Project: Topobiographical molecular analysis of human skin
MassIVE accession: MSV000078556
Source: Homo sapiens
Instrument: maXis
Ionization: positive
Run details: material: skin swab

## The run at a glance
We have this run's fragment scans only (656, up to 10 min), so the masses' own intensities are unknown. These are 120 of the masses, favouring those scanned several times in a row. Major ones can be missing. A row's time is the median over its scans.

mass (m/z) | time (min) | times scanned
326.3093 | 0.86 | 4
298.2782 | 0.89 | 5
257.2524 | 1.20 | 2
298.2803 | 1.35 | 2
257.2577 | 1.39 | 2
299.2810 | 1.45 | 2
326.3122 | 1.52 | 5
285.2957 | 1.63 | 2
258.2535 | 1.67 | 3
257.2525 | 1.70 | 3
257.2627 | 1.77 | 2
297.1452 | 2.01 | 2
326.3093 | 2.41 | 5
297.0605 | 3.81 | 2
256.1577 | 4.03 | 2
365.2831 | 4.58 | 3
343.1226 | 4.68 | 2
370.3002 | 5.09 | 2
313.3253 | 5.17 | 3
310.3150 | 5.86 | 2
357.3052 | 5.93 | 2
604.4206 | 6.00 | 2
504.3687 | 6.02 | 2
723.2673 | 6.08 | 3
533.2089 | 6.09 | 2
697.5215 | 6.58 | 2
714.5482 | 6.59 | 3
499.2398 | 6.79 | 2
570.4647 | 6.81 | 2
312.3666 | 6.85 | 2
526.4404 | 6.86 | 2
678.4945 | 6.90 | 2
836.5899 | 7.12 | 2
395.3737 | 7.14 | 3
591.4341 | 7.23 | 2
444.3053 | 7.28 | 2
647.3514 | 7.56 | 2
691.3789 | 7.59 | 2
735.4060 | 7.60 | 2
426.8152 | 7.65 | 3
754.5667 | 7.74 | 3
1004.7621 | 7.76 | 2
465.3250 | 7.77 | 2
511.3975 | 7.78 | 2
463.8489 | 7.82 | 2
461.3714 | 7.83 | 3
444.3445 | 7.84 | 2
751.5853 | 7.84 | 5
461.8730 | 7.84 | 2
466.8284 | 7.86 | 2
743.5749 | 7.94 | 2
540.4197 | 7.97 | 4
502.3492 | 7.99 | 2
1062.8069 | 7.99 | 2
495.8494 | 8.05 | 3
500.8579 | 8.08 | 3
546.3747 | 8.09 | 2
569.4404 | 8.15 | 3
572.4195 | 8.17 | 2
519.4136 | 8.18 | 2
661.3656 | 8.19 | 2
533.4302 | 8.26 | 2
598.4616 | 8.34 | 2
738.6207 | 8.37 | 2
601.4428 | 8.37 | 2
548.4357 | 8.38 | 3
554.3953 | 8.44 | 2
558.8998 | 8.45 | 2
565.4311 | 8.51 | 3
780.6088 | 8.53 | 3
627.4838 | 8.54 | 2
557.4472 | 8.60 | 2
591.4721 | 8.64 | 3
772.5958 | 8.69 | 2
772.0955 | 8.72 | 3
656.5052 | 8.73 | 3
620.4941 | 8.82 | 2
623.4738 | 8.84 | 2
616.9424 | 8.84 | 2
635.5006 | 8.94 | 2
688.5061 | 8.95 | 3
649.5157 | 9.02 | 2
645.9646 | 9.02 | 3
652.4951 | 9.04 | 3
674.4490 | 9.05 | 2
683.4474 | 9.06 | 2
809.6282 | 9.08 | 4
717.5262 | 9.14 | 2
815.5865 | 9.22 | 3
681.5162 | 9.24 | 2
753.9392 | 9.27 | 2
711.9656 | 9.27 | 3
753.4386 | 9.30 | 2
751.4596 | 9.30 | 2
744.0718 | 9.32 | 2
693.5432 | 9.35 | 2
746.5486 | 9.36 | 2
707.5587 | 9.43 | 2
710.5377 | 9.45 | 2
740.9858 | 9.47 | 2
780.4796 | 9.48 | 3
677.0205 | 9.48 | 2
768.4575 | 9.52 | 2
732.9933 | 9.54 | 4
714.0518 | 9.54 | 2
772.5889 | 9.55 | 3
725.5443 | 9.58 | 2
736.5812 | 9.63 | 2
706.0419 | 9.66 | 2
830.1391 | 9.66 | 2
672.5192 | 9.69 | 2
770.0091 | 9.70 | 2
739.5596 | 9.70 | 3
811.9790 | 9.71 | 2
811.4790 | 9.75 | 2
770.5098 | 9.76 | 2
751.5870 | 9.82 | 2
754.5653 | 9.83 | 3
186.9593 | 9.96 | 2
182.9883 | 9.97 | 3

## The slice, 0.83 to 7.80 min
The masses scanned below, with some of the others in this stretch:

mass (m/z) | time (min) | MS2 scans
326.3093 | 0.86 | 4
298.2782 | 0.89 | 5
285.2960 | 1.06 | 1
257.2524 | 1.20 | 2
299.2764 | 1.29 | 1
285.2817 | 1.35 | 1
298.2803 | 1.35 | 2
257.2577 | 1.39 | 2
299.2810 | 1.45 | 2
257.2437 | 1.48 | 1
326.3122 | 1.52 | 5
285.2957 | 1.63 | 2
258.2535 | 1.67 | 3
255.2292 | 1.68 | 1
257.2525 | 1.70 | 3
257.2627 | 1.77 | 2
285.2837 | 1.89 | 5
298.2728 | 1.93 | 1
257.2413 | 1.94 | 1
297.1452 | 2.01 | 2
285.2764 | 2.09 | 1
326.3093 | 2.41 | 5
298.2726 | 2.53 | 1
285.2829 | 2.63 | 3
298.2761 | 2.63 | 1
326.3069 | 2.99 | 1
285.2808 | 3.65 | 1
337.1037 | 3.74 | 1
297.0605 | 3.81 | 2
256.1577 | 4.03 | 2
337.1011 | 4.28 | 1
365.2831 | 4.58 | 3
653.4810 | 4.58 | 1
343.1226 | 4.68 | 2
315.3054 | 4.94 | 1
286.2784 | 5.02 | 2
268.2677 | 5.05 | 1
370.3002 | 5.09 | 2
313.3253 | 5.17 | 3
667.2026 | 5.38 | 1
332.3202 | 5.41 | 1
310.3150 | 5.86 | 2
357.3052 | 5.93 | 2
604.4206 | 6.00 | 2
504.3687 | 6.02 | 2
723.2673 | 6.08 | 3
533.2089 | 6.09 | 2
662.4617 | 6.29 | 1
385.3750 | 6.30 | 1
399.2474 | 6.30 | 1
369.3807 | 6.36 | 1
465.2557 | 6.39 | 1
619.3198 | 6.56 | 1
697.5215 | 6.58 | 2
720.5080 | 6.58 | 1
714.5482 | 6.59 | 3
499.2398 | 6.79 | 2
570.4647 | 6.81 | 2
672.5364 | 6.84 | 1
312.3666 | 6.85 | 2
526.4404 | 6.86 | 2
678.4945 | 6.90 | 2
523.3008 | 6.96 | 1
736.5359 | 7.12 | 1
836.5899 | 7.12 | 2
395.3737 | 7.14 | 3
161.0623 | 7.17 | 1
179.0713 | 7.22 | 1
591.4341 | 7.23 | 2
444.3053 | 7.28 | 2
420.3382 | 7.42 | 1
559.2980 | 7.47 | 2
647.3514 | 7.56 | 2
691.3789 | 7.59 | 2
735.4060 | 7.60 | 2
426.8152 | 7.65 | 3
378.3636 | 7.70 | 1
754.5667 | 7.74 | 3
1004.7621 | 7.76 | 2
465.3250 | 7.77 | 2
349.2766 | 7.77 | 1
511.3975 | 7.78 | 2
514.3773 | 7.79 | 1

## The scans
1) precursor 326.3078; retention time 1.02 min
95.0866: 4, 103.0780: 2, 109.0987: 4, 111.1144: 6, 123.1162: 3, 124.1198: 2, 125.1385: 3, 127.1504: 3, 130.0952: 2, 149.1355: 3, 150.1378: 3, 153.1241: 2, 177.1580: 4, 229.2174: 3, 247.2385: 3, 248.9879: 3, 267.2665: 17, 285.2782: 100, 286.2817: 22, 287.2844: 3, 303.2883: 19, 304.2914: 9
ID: Ion formula probably C20H40NO2+. Confidence 0.69.
Peak formulas, by exact mass: 285.2782: C18H37O2+ loss of C2H3N | 267.2665: C18H35O+ loss of C2H5NO | 111.1144: C8H15+ | 109.0987: C8H13+ | 95.0866: C7H11+

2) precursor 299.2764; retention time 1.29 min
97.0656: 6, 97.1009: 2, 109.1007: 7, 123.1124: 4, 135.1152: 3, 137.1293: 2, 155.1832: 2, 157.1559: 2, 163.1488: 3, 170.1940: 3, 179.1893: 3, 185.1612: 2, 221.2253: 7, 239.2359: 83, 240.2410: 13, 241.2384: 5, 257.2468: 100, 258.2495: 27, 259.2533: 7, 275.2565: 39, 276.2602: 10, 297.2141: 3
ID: Ion formula probably C18H36NO2+. The selected precursor is its M+1 isotope peak. Confidence 0.57.

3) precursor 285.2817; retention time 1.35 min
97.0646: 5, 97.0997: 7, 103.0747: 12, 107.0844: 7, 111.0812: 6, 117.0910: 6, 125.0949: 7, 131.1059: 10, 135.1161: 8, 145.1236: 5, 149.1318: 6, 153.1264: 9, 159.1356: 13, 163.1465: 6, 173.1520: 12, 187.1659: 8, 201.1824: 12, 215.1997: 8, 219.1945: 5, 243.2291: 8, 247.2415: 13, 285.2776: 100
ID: Ion formula probably C18H37O2+. Confidence 0.59.
Peak formulas, by exact mass: 285.2776: precursor | 243.2291: C15H31O2+ loss of C3H6 | 215.1997: C13H27O2+ loss of C5H10 | 201.1824: C12H25O2+ loss of C6H12 | 173.1520: C10H21O2+ | 159.1356: C9H19O2+ | 153.1264: C10H17O+ | 149.1318: C11H17+ | 135.1161: C10H15+ | 131.1059: C7H15O2+ | 125.0949: C8H13O+ | 117.0910: C6H13O2+ | 111.0812: C7H11O+ | 107.0844: C8H11+ | 103.0747: C5H11O2+ | 97.0997: C7H13+ | 97.0646: C6H9O+

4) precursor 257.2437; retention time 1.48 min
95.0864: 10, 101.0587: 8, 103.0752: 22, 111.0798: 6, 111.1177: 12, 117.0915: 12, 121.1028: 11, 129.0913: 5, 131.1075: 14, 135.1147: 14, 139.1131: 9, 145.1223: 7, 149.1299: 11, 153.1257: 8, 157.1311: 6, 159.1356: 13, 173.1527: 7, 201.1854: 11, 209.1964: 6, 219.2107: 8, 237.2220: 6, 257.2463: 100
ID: Ion formula probably C16H33O2+. Confidence 0.74.
Peak formulas, by exact mass: 257.2463: precursor | 201.1854: C12H25O2+ loss of C4H8 | 173.1527: C10H21O2+ loss of C6H12 | 159.1356: C9H19O2+ loss of C7H14 | 145.1223: C8H17O2+ | 135.1147: C10H15+ | 131.1075: C7H15O2+ | 129.0913: C7H13O2+ | 117.0915: C6H13O2+ | 111.1177: C8H15+ | 111.0798: C7H11O+ | 103.0752: C5H11O2+ | 101.0587: C5H9O2+ | 95.0864: C7H11+

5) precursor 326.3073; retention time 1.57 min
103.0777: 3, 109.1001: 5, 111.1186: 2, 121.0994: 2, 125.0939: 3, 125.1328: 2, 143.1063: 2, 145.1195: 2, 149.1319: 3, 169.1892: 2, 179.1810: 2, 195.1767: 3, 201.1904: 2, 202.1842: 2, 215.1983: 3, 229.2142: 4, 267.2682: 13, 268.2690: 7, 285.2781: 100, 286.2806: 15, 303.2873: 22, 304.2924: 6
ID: Ion formula probably C20H40NO2+. Confidence 0.69.
Peak formulas, by exact mass: 285.2781: C18H37O2+ loss of C2H3N | 267.2682: C18H35O+ loss of C2H5NO | 109.1001: C8H13+

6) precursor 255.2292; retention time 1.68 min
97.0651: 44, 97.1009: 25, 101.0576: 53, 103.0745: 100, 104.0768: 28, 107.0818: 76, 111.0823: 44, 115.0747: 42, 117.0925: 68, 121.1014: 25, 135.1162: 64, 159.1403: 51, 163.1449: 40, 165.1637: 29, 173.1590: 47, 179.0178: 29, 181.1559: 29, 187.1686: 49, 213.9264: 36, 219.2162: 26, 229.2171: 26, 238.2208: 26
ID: Ion formula probably C16H31O2+. A better scan would help confirm this.

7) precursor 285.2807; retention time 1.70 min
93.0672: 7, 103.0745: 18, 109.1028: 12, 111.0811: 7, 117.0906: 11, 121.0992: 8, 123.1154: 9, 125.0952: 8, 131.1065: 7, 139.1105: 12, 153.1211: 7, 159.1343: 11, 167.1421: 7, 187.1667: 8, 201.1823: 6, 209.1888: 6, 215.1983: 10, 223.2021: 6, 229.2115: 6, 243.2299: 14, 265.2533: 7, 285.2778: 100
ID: Ion formula probably C18H37O2+. Confidence 0.59.
Peak formulas, by exact mass: 285.2778: precursor | 243.2299: C15H31O2+ loss of C3H6 | 223.2021: C15H27O+ | 215.1983: C13H27O2+ loss of C5H10 | 201.1823: C12H25O2+ loss of C6H12 | 187.1667: C11H23O2+ loss of C7H14 | 139.1105: C9H15O+ | 131.1065: C7H15O2+ | 125.0952: C8H13O+ | 123.1154: C9H15+ | 121.0992: C9H13+ | 117.0906: C6H13O2+ | 111.0811: C7H11O+ | 103.0745: C5H11O2+

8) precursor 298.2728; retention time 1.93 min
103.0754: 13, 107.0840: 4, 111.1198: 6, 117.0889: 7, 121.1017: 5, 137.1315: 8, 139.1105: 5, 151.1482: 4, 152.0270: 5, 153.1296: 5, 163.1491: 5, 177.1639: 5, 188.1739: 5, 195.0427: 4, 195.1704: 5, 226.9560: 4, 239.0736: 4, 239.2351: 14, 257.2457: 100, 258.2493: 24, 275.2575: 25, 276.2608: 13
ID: Ion formula probably C18H36NO2+. Confidence 0.72.
Peak formulas, by exact mass: 257.2457: C16H33O2+ loss of C2H3N | 239.2351: C16H31O+ loss of C2H5NO | 163.1491: C12H19+ | 151.1482: C11H19+ | 139.1105: C9H15O+ | 137.1315: C10H17+ | 121.1017: C9H13+ | 117.0889: C6H13O2+ | 107.0840: C8H11+ | 103.0754: C5H11O2+

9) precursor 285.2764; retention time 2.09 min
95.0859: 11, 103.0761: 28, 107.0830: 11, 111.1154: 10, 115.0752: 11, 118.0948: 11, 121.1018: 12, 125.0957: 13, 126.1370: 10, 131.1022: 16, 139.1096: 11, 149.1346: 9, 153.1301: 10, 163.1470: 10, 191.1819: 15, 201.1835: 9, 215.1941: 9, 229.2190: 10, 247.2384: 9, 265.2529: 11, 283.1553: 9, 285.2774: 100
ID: Ion formula probably C18H37O2+.

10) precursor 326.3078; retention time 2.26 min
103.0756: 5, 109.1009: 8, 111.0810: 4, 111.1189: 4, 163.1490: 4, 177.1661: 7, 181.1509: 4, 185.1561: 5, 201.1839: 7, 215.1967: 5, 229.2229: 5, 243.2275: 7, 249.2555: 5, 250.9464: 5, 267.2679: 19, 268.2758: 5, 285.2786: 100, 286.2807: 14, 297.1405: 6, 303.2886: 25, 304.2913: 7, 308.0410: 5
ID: Ion formula probably C20H40NO2+. Confidence 0.69.
Peak formulas, by exact mass: 285.2786: C18H37O2+ loss of C2H3N | 267.2679: C18H35O+ loss of C2H5NO | 249.2555: C18H33+ loss of C2H7NO2 | 201.1839: C12H25O2+ | 163.1490: C12H19+ | 109.1009: C8H13+ | 103.0756: C5H11O2+

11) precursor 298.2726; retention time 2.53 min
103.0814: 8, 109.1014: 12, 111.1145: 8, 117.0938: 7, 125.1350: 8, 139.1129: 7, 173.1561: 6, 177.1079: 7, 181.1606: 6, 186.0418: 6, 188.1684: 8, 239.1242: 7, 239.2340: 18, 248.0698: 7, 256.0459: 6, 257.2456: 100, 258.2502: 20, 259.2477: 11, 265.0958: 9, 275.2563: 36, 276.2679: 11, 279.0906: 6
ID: Ion formula probably C18H36NO2+. Confidence 0.89.
Peak formulas, by exact mass: 257.2456: C16H33O2+ loss of C2H3N | 239.2340: C16H31O+ loss of C2H5NO | 111.1145: C8H15+ | 109.1014: C8H13+

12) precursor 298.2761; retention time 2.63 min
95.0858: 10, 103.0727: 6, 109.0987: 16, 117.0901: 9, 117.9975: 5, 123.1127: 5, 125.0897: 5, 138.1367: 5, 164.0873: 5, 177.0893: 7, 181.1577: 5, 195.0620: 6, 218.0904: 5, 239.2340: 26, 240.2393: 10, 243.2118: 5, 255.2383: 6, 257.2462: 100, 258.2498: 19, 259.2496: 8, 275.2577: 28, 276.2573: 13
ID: Ion formula probably C18H36NO2+. A better scan would help confirm this. Confidence 0.82.
Peak formulas, by exact mass: 257.2462: C16H33O2+ loss of C2H3N | 239.2340: C16H31O+ loss of C2H5NO | 181.1577: C12H21O+ | 117.0901: C6H13O2+ | 109.0987: C8H13+ | 95.0858: C7H11+

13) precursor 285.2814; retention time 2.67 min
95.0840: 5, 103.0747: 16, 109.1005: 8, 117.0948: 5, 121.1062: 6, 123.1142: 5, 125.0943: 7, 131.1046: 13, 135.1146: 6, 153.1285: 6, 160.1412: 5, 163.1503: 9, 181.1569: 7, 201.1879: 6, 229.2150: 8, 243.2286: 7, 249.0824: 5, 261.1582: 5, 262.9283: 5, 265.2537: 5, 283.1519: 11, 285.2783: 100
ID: Ion formula probably C18H37O2+.

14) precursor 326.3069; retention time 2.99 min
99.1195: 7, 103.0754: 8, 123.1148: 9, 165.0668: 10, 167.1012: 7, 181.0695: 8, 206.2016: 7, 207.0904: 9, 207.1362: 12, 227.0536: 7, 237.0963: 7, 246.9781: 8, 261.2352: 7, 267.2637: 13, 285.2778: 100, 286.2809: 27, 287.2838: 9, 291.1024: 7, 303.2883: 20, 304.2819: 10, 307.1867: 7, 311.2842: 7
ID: Ion formula probably C20H40NO2+. Confidence 0.86.
Chance of each structure for C20H36O2 [M+NH4]+: Sclareol, C=CC(C)(O)CCC1C(C)(O)CCC2C(C)(C)CCCC21C (26%) | other (74%)
Peak formulas, by exact mass: 285.2778: C18H37O2+ loss of C2H3N | 267.2637: C18H35O+ loss of C2H5NO | 123.1148: C9H15+ | 103.0754: C5H11O2+

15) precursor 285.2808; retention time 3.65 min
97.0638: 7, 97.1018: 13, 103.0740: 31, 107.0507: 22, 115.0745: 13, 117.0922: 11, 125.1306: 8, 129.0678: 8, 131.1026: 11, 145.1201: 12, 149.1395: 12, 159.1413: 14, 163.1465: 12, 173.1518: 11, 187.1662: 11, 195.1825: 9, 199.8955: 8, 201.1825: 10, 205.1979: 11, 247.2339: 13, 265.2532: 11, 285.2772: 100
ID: Ion formula probably C18H37O2+.

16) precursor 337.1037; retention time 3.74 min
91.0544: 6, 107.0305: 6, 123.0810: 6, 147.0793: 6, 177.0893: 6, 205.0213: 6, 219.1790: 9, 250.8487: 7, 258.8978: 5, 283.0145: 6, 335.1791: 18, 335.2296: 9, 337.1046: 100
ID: Ion formula probably C18H18NaO5+. Another ion of the same compound would help confirm this.

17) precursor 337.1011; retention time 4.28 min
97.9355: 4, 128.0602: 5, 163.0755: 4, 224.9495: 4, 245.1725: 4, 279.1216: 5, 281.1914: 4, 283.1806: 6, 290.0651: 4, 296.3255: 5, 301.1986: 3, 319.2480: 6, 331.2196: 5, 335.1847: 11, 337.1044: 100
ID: Ion formula probably C18H18NaO5+. Another ion of the same compound would help confirm this.

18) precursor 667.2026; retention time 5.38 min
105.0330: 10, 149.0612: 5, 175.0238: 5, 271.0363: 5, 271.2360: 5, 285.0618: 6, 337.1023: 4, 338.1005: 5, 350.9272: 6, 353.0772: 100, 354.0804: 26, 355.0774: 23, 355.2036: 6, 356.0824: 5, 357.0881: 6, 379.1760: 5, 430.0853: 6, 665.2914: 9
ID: Ion formula probably C32H36NaO14+. A better scan would help confirm this. Confidence 0.62.
Peak formulas, by exact mass: 379.1760: C20H27O7+ | 285.0618: C12H13O8+ | 175.0238: C6H7O6+ | 105.0330: C7H5O+

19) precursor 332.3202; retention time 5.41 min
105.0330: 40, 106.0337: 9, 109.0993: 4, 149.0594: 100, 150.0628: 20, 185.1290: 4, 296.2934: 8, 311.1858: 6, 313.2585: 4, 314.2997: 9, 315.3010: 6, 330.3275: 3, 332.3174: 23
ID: Ion formula probably C19H42NO3+.

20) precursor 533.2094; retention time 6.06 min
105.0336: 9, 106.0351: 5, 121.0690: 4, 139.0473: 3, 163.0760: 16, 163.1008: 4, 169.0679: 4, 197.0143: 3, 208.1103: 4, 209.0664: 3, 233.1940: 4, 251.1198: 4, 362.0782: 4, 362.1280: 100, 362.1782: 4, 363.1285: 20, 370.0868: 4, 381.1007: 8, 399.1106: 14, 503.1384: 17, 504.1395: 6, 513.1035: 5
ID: [M+H]+ of C26H25FN8O4, probably C#CCN(Cc1cc2c(=O)[nH]c(C)nc2cc1C)c1ccc(C(=O)NC(CCc2nn[nH]n2)C(=O)O)c(F)c1. Confidence 0.78.
Chance of each structure for C26H25FN8O4 [M+H]+: C#CCN(Cc1cc2c(=O)[nH]c(C)nc2cc1C)c1ccc(C(=O)NC(CCc2nn[nH]n2)C(=O)O)c(F)c1 (78%) | other (22%)

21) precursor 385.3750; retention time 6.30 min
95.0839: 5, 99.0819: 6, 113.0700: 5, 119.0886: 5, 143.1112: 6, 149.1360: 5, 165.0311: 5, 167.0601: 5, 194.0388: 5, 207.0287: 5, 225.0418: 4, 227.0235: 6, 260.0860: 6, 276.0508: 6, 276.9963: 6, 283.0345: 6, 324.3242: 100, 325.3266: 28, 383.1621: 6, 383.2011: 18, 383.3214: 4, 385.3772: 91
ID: Ion formula probably C23H49N2O2+. A better scan would help confirm this. Confidence 0.72.
Chance of each structure for C23H48N2O2 [M+H]+: N,N-dimethyl-3-(octadecanoylamino)propan-1-amine oxide, CCCCCCCCCCCCCCCCCC(=O)NCCC[N+](C)(C)[O-] (31%) | other (69%)
Peak formulas, by exact mass: 385.3772: precursor | 324.3242: C21H42NO+ loss of C2H7NO | 113.0700: C5H9N2O+ | 95.0839: C7H11+

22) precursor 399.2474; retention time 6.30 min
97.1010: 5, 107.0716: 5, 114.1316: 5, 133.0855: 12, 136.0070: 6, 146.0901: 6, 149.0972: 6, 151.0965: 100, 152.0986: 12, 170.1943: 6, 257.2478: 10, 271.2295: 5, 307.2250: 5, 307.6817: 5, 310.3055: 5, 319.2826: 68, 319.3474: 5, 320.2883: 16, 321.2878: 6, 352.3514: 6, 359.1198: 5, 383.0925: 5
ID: Ion formula probably C18H40O7P+. A better scan would help confirm this. Confidence 0.71.
Peak formulas, by exact mass: 319.2826: C18H39O4+ loss of HPO3 | 257.2478: C16H33O2+ | 151.0965: C6H15O4+ | 149.0972: C10H13O+ | 133.0855: C6H13O3+ | 97.1010: C7H13+

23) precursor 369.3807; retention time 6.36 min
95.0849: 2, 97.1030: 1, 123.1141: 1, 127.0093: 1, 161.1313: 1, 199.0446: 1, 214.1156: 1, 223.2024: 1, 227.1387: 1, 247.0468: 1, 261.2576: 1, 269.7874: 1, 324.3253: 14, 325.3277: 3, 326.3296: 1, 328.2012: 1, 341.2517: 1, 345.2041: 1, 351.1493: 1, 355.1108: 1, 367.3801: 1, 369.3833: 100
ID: Likely Stearamidopropyl dimethylamine, CCCCCCCCCCCCCCCCCC(=O)NCCCN(C)C or a close isomer (C23H48N2O, [M+H]+). A better scan would help confirm this. Confidence 0.75.
Peak formulas, by exact mass: 369.3833: precursor | 324.3253: C21H42NO+ loss of C2H7N | 161.1313: C12H17+ | 95.0849: C7H11+

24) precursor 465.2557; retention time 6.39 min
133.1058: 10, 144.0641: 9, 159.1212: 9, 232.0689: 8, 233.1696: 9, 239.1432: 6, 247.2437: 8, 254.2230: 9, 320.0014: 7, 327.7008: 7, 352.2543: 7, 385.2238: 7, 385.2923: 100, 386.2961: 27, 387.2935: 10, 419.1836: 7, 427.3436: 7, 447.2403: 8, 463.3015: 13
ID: Ion formula probably C20H43NaO8P+. Another ion of the same compound would help confirm this. Confidence 0.69.
Peak formulas, by exact mass: 385.2923: C20H42NaO5+ loss of HPO3 | 239.1432: C17H19O+

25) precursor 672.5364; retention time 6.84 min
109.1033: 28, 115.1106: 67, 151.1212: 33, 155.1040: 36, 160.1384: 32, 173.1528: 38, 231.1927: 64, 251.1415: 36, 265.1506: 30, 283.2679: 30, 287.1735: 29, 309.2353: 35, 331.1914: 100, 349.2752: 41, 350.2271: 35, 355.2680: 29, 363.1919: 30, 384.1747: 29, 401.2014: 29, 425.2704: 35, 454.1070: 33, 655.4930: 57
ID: Ion formula probably C36H75NNaO8+. Another ion of the same compound would help confirm this.

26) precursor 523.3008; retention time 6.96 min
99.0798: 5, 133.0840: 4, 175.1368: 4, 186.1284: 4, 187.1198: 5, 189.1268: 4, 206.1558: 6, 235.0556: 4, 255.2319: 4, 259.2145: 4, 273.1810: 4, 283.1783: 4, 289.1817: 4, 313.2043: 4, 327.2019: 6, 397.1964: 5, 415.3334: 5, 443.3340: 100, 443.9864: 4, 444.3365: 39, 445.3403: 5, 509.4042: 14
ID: Ion formula probably C32H43O6+. A better scan would help confirm this.

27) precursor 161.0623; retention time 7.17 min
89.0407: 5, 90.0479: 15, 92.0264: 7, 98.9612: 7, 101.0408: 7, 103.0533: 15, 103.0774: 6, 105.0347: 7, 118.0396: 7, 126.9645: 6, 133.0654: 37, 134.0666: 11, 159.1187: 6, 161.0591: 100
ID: C10H9O2+; most likely C10H8O2 as [M+H]+. No structure assigned. Confidence 0.83.
Chance of each structure for C10H8O2 [M+H]+: 4-Methylcoumarin, Cc1cc(=O)oc2ccccc12 (26%) | 6-methylcyclopenta[c]pyran-7-carbaldehyde, Cc1cc2ccocc-2c1C=O (4%) | other (70%)
Peak formulas, by exact mass: 161.0591: precursor | 133.0654: C9H9O+ loss of CO | 105.0347: C7H5O+ loss of C3H4O | 103.0533: C8H7+ loss of C2H2O2

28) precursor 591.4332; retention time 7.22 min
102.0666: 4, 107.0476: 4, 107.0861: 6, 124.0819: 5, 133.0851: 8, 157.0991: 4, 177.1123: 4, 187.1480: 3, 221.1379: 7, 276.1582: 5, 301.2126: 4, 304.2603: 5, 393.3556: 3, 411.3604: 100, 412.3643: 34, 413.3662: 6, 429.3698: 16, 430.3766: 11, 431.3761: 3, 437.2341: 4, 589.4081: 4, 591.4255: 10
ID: C35H59O7+; most likely C35H58O7 as [M+H]+. No structure assigned. Confidence 0.75.
Chance of each structure for C35H58O7 [M+H]+: CCC(CCC(C)C1CCC2C3C(=O)C=C4CC(OC5OC(CO)C(O)C(O)C5O)CCC4(C)C3CCC12C)C(C)C (45%) | other (55%)
Peak formulas, by exact mass: 591.4255: precursor | 429.3698: C29H49O2+ | 411.3604: C29H47O+ | 301.2126: C20H29O2+ | 107.0861: C8H11+

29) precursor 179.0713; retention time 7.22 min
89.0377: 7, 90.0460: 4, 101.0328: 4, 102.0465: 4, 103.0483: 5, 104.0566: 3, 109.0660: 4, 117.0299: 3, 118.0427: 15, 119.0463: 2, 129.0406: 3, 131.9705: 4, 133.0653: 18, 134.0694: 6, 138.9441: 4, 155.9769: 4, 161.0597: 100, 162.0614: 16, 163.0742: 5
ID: Ion formula probably C10H11O3+. A better scan would help confirm this. Confidence 0.66.
Chance of each structure for C10H10O3 [M+H]+: 4-Methoxycinnamic acid, COc1ccc(C=CC(=O)O)cc1 (43%) | other (57%)
Peak formulas, by exact mass: 161.0597: C10H9O2+ loss of H2O | 133.0653: C9H9O+ loss of CH2O2 | 89.0377: C7H5+ loss of C3H6O3

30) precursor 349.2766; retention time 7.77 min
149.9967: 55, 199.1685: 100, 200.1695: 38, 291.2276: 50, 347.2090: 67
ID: Ion formula probably C22H37O3+.

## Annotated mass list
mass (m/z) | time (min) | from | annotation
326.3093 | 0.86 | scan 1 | tentatively C20H40NO2+
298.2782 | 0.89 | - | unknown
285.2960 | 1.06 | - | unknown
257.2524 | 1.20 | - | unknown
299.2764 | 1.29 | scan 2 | perhaps an isotope peak of C18H36NO2+
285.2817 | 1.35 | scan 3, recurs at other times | tentatively C18H37O2+ (perhaps background, or a peak's tail)
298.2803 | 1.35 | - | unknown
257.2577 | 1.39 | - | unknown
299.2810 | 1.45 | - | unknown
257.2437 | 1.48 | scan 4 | tentatively C16H33O2+
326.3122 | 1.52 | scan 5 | tentatively C20H40NO2+
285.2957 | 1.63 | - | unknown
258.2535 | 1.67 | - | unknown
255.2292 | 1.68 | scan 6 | tentatively C16H31O2+
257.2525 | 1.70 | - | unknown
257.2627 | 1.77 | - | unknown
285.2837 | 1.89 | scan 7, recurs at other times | tentatively C18H37O2+ (perhaps background, or a peak's tail)
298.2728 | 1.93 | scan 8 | tentatively C18H36NO2+
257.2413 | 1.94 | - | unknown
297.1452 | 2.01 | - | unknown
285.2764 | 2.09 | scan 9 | tentatively C18H37O2+
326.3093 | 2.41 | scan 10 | tentatively C20H40NO2+
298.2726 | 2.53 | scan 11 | tentatively C18H36NO2+
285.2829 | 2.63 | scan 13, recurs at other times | tentatively C18H37O2+ (perhaps background, or a peak's tail)
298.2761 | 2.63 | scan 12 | tentatively C18H36NO2+
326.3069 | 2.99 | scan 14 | tentatively C20H40NO2+
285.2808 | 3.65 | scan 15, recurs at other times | tentatively C18H37O2+ (perhaps background, or a peak's tail)
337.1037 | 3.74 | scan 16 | tentatively C18H18NaO5+
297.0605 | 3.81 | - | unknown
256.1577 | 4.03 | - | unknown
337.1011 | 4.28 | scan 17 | tentatively C18H18NaO5+
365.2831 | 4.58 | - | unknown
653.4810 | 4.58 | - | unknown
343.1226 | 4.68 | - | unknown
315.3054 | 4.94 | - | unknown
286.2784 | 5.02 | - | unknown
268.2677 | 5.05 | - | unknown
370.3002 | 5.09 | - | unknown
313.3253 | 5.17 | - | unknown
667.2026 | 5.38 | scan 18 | tentatively C32H36NaO14+
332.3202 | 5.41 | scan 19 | tentatively C19H42NO3+
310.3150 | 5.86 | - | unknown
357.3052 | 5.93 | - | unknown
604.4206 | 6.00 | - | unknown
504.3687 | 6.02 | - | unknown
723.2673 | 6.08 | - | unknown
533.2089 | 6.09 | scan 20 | likely C#CCN(Cc1cc2c(=O)[nH]c(C)nc2cc1C)c1ccc(C(=O)NC(CCc2nn[nH]n2)C(=O)O)c(F)c1, C26H25FN8O4 [M+H]+
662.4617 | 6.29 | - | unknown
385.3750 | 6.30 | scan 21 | tentatively C23H49N2O2+
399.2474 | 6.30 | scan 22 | tentatively C18H40O7P+
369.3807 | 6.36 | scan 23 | likely Stearamidopropyl dimethylamine or an isomer, C23H48N2O [M+H]+, usually a lab contaminant
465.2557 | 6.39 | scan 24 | tentatively C20H43NaO8P+
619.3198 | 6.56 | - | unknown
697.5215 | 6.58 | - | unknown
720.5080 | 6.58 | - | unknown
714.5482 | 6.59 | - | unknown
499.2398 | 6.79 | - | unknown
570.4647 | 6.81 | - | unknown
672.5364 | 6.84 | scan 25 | tentatively C36H75NNaO8+
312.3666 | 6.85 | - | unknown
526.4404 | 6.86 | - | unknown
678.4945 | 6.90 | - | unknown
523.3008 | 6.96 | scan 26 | tentatively C32H43O6+
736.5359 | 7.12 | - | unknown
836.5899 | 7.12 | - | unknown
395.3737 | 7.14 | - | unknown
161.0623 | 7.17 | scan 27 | probably C10H8O2 [M+H]+
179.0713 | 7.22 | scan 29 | tentatively C10H11O3+
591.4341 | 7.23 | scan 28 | probably C35H58O7 [M+H]+
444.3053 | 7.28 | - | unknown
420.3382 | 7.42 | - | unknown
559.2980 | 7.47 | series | probably a PEG-type polymer or detergent, in a series with steps of C2H4O
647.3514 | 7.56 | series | probably a PEG-type polymer or detergent, in a series with steps of C2H4O
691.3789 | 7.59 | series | probably a PEG-type polymer or detergent, in a series with steps of C2H4O
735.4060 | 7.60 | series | probably a PEG-type polymer or detergent, in a series with steps of C2H4O
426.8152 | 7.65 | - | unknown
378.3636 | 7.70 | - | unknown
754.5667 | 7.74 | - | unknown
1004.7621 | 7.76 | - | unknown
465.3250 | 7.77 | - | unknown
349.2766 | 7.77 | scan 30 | tentatively C22H37O3+
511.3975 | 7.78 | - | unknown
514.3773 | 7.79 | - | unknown